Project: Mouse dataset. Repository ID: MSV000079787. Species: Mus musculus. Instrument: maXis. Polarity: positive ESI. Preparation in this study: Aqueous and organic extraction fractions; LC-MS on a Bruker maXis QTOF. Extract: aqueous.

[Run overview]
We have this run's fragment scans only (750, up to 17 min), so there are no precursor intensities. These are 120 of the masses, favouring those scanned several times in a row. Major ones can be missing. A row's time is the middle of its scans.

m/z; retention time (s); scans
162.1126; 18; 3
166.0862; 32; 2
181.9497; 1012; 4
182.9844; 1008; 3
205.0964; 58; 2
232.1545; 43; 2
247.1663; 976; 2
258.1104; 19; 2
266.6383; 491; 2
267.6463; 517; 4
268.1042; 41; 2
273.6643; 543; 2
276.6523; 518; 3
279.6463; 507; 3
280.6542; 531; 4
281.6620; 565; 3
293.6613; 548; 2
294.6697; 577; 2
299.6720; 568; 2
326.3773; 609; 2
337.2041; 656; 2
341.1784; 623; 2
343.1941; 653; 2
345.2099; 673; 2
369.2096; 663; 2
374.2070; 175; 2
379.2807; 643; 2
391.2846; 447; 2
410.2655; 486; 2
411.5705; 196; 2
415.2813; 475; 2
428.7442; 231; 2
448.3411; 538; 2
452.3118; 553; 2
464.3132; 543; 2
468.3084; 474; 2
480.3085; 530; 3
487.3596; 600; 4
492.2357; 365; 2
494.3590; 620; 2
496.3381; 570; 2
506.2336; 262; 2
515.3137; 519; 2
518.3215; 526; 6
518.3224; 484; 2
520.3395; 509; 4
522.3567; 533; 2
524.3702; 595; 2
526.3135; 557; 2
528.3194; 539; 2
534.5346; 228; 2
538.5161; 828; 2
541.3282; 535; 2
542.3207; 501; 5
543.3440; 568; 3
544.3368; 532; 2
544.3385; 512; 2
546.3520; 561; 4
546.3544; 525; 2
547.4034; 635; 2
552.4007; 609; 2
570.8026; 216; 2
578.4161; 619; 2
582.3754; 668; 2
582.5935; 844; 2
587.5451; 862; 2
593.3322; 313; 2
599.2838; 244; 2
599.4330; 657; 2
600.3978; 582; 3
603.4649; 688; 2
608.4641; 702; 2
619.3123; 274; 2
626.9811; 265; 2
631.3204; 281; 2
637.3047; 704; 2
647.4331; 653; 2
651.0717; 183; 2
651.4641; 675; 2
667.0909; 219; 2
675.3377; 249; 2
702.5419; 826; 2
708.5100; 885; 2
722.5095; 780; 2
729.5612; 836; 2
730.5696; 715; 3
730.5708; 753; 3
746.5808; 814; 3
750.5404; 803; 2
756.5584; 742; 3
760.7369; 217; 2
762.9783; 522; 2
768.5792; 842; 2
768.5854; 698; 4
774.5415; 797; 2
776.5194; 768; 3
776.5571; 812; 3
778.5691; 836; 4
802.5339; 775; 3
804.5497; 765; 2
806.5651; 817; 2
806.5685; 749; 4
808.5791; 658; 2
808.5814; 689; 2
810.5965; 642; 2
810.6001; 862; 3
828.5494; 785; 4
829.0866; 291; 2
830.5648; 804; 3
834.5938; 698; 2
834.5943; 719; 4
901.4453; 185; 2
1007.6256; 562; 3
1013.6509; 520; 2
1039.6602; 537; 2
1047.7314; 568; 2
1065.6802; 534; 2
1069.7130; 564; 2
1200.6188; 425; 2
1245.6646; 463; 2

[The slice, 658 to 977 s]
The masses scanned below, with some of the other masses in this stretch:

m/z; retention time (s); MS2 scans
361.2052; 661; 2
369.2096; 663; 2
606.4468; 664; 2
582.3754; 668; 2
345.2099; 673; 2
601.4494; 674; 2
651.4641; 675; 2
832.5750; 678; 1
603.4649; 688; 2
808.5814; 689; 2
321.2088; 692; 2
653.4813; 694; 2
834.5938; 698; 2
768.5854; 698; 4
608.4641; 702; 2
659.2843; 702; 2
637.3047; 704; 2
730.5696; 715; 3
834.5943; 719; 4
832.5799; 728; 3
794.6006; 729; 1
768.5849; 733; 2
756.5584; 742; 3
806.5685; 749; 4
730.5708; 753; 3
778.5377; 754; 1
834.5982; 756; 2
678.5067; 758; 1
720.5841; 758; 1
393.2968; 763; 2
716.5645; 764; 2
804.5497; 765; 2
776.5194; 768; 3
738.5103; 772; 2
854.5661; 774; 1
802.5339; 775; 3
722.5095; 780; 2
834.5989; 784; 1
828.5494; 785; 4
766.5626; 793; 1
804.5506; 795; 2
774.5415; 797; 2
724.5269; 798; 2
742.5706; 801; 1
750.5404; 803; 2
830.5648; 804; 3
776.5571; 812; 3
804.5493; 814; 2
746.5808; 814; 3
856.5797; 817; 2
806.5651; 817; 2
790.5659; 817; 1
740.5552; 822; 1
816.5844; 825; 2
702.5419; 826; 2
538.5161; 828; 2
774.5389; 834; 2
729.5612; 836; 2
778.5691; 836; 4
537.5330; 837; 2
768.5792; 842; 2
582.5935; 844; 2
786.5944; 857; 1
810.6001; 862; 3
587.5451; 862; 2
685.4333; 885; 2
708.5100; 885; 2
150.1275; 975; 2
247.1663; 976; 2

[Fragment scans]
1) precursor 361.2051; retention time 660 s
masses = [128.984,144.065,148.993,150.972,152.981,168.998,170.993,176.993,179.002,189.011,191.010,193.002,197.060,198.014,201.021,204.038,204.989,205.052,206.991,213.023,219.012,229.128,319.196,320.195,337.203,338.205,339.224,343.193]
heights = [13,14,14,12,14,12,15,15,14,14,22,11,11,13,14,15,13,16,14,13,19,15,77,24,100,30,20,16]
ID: Losses from the precursor: H2O to 343.193, C2H2O to 319.196. Formula: undetermined. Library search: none.

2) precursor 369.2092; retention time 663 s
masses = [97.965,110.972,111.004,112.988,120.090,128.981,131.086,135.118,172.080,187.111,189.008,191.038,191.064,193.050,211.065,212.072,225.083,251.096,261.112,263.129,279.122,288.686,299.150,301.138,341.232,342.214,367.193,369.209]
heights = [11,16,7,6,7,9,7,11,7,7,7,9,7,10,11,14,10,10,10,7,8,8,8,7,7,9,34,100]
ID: Fragments with one fitting formula: 135.118 C10H15+, 131.086 C10H11+. Formula: undetermined. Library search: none.

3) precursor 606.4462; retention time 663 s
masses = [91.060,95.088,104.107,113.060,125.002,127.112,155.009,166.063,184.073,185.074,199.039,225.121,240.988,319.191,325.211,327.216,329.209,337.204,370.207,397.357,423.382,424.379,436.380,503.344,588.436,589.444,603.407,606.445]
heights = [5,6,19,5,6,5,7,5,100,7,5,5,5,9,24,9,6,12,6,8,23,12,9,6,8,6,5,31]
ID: Level 3: LPC 24:1 | C32H64NO7P | [M+H]+. Double-bond position and branching are not determined.
Annotated peaks: m/z 606.445 C32H65NO7P+ (precursor); m/z 588.436 C32H63NO6P+ loss of H2O; m/z 436.380 C27H50NO3+; m/z 424.379 C26H50NO3+; m/z 423.382 C27H51O3+; m/z 319.191 C19H27O4+; m/z 166.063 C5H13NO3P+; m/z 127.112 C8H15O+; m/z 113.060 C6H9O2+; m/z 104.107 C5H14NO+

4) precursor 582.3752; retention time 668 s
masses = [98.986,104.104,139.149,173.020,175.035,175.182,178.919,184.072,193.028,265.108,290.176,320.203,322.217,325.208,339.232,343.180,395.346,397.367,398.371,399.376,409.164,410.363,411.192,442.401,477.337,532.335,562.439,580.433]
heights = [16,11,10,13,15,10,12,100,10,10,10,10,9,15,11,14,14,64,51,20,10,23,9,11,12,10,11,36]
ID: Likely the lipid PS O-22:0 (C28H56NO9P, [M+H]+). This scan alone may not settle the call. Estimated probability 0.71.
Annotated peaks: m/z 532.335 C27H51NO7P+; m/z 477.337 C25H50O6P+; m/z 410.363 C25H48NO3+; m/z 397.367 C25H49O3+; m/z 339.232 C16H36O5P+; m/z 322.217 C15H33NO4P+; m/z 320.203 C22H26NO+; m/z 290.176 C17H24NO3+; m/z 265.108 C14H17O5+; m/z 173.020 C3H10O6P+; m/z 139.149 C10H19+; m/z 98.986 H4O4P+

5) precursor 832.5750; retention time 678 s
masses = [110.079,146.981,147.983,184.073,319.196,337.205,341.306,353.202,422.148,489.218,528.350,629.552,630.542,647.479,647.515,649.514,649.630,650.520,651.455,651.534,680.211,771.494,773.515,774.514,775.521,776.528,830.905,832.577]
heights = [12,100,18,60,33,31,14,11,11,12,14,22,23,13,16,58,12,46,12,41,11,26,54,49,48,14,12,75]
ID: Tentatively the lipid PC O-38:5;O (C46H84NO8P, [M+Na]+). This scan alone may not settle the call. Estimated probability 0.66.
Annotated peaks: m/z 832.577 C46H84NNaO8P+ (precursor); m/z 776.528 C42H76NNaO8P+ loss of C4H8; m/z 775.521 C43H77NaO8P+ loss of C3H7N; m/z 773.515 C43H75NaO8P+ loss of C3H9N; m/z 649.630 C44H82NaO+; m/z 341.306 C21H41O3+; m/z 146.981 C2H5NaO4P+

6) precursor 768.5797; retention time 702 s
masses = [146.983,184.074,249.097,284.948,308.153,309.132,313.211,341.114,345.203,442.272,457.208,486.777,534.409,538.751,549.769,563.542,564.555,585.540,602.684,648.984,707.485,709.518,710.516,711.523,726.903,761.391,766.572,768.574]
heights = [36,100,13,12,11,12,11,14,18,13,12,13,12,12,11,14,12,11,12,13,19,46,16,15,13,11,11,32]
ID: Tentative composition C42H84NNaO7P+. This scan alone may not settle the call.

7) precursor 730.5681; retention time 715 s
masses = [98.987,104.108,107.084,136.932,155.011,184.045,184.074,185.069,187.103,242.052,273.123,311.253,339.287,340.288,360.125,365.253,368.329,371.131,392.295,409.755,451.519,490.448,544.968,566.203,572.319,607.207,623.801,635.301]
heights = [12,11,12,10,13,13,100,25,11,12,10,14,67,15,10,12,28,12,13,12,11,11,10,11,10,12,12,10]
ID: Ion formula C41H81NO7P+; adduct and structure open. This scan alone may not settle the call. Estimated probability 0.93.
Annotated peaks: m/z 368.329 C26H42N+; m/z 339.287 C21H39O3+; m/z 273.123 C13H22O4P+; m/z 155.011 C3H8O5P+; m/z 107.084 C8H11+; m/z 104.108 C5H14NO+

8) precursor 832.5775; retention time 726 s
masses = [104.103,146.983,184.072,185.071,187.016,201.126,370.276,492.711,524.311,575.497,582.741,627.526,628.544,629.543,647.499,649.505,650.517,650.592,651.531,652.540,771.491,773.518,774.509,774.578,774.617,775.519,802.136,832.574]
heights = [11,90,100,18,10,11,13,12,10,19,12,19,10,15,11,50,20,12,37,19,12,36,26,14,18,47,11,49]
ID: Likely the lipid PC 40:7 (C48H82NO8P, [M+H]+). This scan alone may not settle the call. Estimated probability 0.71.
Annotated peaks: m/z 774.578 C46H81NO6P+ loss of C2H2O2; m/z 774.509 C44H73NO8P+ loss of C4H10; m/z 773.518 C45H74O8P+ loss of C3H9N; m/z 524.311 C28H47NO6P+; m/z 370.276 C24H36NO2+; m/z 201.126 C14H17O+; m/z 187.016 C7H8O4P+; m/z 146.983 C4H4O4P+

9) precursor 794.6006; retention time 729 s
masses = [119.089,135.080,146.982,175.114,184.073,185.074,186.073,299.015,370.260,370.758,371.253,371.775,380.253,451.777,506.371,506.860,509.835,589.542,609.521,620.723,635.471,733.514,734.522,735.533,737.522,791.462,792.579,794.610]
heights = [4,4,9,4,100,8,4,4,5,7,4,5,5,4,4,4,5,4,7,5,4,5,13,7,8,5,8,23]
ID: Tentative composition C46H85NO7P+. Estimated probability 0.59.
Annotated peaks: m/z 794.610 C46H85NO7P+ (precursor); m/z 735.533 C43H76O7P+ loss of C3H9N; m/z 135.080 C9H11O+

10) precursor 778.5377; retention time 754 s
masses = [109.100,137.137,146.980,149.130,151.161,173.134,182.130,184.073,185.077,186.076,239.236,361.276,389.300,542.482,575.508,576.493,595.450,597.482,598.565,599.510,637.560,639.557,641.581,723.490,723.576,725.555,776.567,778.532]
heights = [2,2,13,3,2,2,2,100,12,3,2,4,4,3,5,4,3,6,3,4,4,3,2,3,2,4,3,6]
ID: Ion C44H77NO8P+, likely [M+H]+ of C44H76NO8P; structure open. Estimated probability 0.92.
Annotated peaks: m/z 778.532 C44H77NO8P+ (precursor); m/z 575.508 C37H67O4+

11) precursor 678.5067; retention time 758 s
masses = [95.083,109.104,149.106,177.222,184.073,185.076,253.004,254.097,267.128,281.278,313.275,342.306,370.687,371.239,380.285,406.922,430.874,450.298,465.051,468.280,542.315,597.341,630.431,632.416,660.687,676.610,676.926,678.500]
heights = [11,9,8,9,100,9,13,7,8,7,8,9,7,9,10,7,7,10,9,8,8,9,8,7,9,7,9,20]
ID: Fragments are those of a phosphatidylcholine. Mass fits PC 28:0, C36H72NO8P, as [M+H]+.
Annotated peaks: m/z 678.500 C36H73NO8P+ (precursor); m/z 450.298 C22H45NO6P+; m/z 313.275 C19H37O3+

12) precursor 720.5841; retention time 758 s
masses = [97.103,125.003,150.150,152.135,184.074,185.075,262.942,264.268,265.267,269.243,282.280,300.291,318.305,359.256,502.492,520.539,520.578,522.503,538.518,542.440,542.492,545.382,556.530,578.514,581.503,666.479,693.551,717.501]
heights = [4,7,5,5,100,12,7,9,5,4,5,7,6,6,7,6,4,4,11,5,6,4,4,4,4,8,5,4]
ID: Likely the lipid PC O-32:0 (C40H82NO7P, [M+H]+). Estimated probability 0.76.
Annotated peaks: m/z 556.530 C34H70NO4+; m/z 538.518 C34H68NO3+; m/z 522.503 C37H64N+; m/z 520.578 C36H74N+; m/z 359.256 C23H35O3+; m/z 300.291 C18H38NO2+; m/z 282.280 C18H36NO+; m/z 264.268 C18H34N+

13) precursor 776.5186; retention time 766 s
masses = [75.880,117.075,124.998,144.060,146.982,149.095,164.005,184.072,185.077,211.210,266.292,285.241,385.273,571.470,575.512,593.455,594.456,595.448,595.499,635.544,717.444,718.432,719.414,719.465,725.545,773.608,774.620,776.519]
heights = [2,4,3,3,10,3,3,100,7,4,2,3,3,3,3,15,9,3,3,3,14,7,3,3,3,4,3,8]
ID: Tentative composition C42H76NNaO8P+. Estimated probability 0.75.
Annotated peaks: m/z 776.519 C42H76NNaO8P+ (precursor); m/z 717.444 C39H67NaO8P+ loss of C3H9N; m/z 146.982 C2H5NaO4P+

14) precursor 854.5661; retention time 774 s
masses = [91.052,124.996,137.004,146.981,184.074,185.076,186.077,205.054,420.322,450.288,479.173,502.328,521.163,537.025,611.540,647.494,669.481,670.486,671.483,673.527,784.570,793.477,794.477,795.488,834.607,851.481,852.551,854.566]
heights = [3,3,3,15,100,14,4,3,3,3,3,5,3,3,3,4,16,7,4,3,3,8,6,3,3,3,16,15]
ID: Ion formula C48H82NNaO8P+; adduct and structure open. Another ion of the same compound would help confirm this. Estimated probability 0.97.
Annotated peaks: m/z 854.566 C48H82NNaO8P+ (precursor); m/z 146.981 C2H5NaO4P+

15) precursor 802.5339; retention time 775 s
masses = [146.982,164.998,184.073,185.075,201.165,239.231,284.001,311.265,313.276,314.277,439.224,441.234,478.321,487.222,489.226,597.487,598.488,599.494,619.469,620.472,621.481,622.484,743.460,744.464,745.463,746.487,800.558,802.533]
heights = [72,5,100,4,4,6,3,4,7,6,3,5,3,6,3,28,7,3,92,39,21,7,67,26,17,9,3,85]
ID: Ion formula C44H78NNaO8P+; adduct and structure open. Estimated probability 0.94.
Annotated peaks: m/z 802.533 C44H78NNaO8P+ (precursor); m/z 743.460 C41H69NaO8P+ loss of C3H9N; m/z 487.222 C25H37NaO6P+; m/z 313.276 C19H37O3+; m/z 146.982 C2H5NaO4P+

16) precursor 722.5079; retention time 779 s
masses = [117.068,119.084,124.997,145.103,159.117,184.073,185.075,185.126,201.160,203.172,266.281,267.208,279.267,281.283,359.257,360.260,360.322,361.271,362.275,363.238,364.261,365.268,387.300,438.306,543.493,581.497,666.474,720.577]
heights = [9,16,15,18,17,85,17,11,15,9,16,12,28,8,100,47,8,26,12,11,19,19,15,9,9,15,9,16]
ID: Ion formula C41H73NO7P+; adduct and structure open. Estimated probability 1.00. Likely class: Glycerophospholipids.
Annotated peaks: m/z 581.497 C39H65O3+; m/z 387.300 C22H44O3P+; m/z 365.268 C22H37O4+; m/z 361.271 C23H37O3+; m/z 359.257 C23H35O3+; m/z 281.283 C19H37O+; m/z 279.267 C19H35O+; m/z 267.208 C13H32O3P+; m/z 159.117 C12H15+

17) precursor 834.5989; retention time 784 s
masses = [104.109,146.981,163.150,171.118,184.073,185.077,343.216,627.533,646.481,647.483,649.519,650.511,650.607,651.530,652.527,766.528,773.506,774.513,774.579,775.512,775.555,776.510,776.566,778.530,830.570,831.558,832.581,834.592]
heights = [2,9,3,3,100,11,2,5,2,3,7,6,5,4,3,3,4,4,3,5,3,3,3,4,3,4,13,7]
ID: Ion C48H85NO8P+, likely [M+H]+ of C48H84NO8P; structure open. Estimated probability 0.92. Likely class: Glycerophospholipids.
Annotated peaks: m/z 834.592 C48H85NO8P+ (precursor); m/z 650.607 C41H80NO4+

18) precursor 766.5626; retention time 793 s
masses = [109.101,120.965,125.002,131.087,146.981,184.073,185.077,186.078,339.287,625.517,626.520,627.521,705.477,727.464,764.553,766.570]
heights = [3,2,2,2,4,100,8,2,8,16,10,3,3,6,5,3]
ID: Likely the lipid PC 32:0;O2 (C40H80NO10P, [M+H]+). This scan alone may not settle the call. Estimated probability 0.71.
Annotated peaks: m/z 625.517 C34H74O7P+; m/z 339.287 C21H39O3+

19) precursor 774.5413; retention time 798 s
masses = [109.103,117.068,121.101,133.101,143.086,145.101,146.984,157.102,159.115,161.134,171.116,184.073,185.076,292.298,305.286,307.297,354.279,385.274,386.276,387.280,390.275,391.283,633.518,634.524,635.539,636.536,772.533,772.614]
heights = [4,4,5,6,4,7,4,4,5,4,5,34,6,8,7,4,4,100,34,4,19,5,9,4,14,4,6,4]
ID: Ion formula C45H77NO7P+; adduct and structure open. Estimated probability 1.00. Likely class: Glycerophospholipids.
Annotated peaks: m/z 635.539 C43H71O3+; m/z 391.283 C24H39O4+; m/z 390.275 C20H41NO4P+; m/z 305.286 C21H37O+; m/z 292.298 C20H38N+; m/z 171.116 C13H15+; m/z 161.134 C12H17+; m/z 159.115 C12H15+; m/z 157.102 C12H13+; m/z 145.101 C11H13+; m/z 133.101 C10H13+; m/z 121.101 C9H13+; m/z 109.103 C8H13+

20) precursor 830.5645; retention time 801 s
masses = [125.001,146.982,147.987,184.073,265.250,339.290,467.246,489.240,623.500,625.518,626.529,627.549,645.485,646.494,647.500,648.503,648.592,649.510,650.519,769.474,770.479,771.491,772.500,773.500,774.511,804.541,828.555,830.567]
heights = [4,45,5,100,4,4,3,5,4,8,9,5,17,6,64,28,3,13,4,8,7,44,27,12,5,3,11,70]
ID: Ion formula C46H82NNaO8P+; adduct and structure open. Estimated probability 0.94. Likely class: Glycerophospholipids.
Annotated peaks: m/z 830.567 C46H82NNaO8P+ (precursor); m/z 774.511 C42H74NNaO8P+ loss of C4H8; m/z 771.491 C43H73NaO8P+ loss of C3H9N; m/z 489.240 C25H39NaO6P+; m/z 265.250 C16H34NaO+; m/z 146.982 C2H5NaO4P+

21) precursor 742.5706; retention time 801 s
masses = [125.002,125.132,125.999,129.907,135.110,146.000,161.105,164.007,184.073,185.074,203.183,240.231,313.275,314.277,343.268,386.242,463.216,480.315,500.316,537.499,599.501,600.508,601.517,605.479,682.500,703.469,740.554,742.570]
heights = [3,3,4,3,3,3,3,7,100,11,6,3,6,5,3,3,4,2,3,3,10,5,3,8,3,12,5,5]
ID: [M+H]+ of PC O-34:3, C42H80NO7P (rule-based lipid annotation).
Annotated peaks: m/z 742.570 C42H81NO7P+ (precursor); m/z 600.508 C35H71NO4P+; m/z 313.275 C19H37O3+

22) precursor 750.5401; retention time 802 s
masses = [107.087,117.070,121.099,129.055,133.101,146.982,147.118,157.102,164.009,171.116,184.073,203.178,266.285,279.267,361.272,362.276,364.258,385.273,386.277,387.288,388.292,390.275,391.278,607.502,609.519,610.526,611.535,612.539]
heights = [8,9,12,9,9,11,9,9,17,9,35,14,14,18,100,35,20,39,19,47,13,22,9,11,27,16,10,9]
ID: Ion formula C43H77NO7P+; adduct and structure open. Estimated probability 0.99.
Annotated peaks: m/z 390.275 C20H41NO4P+; m/z 387.288 C25H39O3+; m/z 364.258 C18H39NO4P+; m/z 361.272 C23H37O3+; m/z 279.267 C19H35O+; m/z 266.285 C18H36N+; m/z 203.178 C15H23+; m/z 171.116 C13H15+; m/z 164.009 C4H7NO4P+; m/z 157.102 C12H13+; m/z 147.118 C11H15+; m/z 133.101 C10H13+; m/z 129.055 C6H9O3+; m/z 117.070 C9H9+; m/z 107.087 C8H11+

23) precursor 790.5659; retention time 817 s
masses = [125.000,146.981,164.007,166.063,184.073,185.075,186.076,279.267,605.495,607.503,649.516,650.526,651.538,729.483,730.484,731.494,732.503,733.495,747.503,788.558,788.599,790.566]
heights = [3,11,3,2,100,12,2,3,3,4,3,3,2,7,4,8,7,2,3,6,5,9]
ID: Tentative composition C44H82NNaO7P+. Estimated probability 0.74.
Annotated peaks: m/z 790.566 C44H82NNaO7P+ (precursor); m/z 731.494 C41H73NaO7P+ loss of C3H9N; m/z 146.981 C2H5NaO4P+

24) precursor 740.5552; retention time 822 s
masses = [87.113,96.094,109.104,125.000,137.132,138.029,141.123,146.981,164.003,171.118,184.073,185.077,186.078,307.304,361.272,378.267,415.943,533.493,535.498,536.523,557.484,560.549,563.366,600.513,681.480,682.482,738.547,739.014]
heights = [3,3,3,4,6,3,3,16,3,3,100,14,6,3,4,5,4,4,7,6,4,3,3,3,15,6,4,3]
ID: Likely the lipid PC O-34:4 (C42H78NO7P, [M+H]+). Estimated probability 0.76.
Annotated peaks: m/z 681.480 C39H70O7P+ loss of C3H9N; m/z 536.523 C38H66N+; m/z 533.493 C35H65O3+; m/z 361.272 C23H37O3+; m/z 137.132 C10H17+

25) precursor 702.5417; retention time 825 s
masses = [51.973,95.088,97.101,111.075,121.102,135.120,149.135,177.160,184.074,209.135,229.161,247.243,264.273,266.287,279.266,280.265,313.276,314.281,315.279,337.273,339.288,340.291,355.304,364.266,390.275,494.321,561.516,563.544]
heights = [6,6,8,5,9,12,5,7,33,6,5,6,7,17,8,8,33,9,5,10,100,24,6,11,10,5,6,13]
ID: Ion formula C39H77NO7P+; adduct and structure open. Estimated probability 0.96. Likely class: Glycerophospholipids.
Annotated peaks: m/z 563.544 C37H71O3+; m/z 494.321 C24H49NO7P+; m/z 390.275 C20H41NO4P+; m/z 339.288 C21H39O3+; m/z 337.273 C21H37O3+; m/z 313.276 C19H37O3+; m/z 280.265 C18H34NO+; m/z 266.287 C18H36N+; m/z 247.243 C18H31+; m/z 121.102 C9H13+; m/z 97.101 C7H13+

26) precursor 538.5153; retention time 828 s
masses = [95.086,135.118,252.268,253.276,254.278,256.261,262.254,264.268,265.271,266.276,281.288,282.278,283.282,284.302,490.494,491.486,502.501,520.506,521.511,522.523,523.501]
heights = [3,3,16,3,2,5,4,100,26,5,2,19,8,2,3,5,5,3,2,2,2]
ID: C34H67NO3, [M+H]+: Cer 18:1;O2/16:0 or an isomer (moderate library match).
Annotated peaks: m/z 282.278 C18H36NO+; m/z 264.268 C18H34N+; m/z 256.261 C16H34NO+; m/z 252.268 C17H34N+; m/z 135.118 C10H15+

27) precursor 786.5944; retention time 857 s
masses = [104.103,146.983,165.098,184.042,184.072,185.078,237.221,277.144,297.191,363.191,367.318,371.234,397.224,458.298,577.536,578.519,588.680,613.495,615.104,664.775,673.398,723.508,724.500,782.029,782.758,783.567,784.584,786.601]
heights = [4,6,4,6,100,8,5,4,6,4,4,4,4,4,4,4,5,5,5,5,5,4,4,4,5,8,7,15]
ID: Tentative composition C44H85NO8P+. Estimated probability 0.89.
Annotated peaks: m/z 786.601 C44H85NO8P+ (precursor); m/z 613.495 C36H70O5P+; m/z 367.318 C23H43O3+; m/z 237.221 C16H29O+; m/z 146.983 C4H4O4P+

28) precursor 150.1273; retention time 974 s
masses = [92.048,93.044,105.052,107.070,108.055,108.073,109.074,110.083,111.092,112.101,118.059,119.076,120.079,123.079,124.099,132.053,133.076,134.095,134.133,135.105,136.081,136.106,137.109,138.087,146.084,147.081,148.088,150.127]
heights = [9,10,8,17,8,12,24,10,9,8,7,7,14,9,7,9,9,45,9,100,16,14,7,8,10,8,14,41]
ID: Ion formula C10H16N+; adduct and structure open. Estimated probability 0.92.
Annotated peaks: m/z 150.127 C10H16N+ (precursor); m/z 134.095 C9H12N+ loss of CH4; m/z 92.048 C6H6N+ loss of C4H10

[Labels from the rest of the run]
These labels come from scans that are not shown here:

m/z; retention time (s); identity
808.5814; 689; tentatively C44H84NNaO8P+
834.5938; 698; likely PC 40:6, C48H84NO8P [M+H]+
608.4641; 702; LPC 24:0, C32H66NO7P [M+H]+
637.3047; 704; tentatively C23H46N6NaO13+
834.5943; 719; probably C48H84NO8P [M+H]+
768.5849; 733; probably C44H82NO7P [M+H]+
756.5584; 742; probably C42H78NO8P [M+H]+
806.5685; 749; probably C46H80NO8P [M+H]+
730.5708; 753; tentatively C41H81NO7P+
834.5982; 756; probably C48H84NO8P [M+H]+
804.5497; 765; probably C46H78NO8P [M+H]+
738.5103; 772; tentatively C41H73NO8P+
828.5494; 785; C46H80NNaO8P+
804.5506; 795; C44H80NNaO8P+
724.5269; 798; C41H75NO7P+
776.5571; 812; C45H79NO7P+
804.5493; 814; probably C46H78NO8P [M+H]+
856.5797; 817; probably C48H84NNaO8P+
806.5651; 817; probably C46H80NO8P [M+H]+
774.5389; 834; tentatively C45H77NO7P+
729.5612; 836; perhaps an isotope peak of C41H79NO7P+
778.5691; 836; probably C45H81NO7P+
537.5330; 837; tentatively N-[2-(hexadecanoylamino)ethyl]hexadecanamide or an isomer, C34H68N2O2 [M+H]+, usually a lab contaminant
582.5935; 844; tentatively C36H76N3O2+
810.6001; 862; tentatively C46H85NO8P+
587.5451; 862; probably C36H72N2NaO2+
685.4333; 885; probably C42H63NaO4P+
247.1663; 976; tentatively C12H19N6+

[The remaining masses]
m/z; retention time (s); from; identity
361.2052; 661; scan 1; unknown
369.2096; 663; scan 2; unknown
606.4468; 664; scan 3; LPC 24:1, C32H64NO7P [M+H]+
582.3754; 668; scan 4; likely PS O-22:0, C28H56NO9P [M+H]+
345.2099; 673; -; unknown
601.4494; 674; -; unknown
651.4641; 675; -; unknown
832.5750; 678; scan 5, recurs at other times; tentatively PC O-38:5;O, C46H84NO8P [M+Na]+ (perhaps background, or a peak's tail)
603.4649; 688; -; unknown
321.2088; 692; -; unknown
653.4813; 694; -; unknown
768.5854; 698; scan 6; tentatively C42H84NNaO7P+
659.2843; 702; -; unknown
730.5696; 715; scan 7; probably C41H81NO7P+
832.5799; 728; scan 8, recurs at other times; likely PC 40:7, C48H82NO8P [M+H]+ (perhaps background, or a peak's tail)
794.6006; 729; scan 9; tentatively C46H85NO7P+
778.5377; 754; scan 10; probably C44H76NO8P [M+H]+
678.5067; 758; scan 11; PC 28:0, C36H72NO8P [M+H]+
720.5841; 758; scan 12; likely PC O-32:0, C40H82NO7P [M+H]+
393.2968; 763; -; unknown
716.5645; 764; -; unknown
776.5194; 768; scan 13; tentatively C42H76NNaO8P+
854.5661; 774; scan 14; probably C48H82NNaO8P+
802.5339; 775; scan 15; C44H78NNaO8P+
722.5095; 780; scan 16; C41H73NO7P+
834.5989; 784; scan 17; probably C48H84NO8P [M+H]+
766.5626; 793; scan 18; likely PC 32:0;O2, C40H80NO10P [M+H]+
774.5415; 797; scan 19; C45H77NO7P+
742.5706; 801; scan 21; PC O-34:3, C42H80NO7P [M+H]+
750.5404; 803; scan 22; C43H77NO7P+
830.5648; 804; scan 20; C46H82NNaO8P+
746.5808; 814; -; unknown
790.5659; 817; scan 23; tentatively C44H82NNaO7P+
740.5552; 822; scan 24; likely PC O-34:4, C42H78NO7P [M+H]+
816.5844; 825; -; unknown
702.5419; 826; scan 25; C39H77NO7P+
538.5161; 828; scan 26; tentatively Cer 18:1;O2/16:0 or an isomer, C34H67NO3 [M+H]+
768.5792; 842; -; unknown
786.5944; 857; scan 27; tentatively C44H85NO8P+
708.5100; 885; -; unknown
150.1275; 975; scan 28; C10H16N+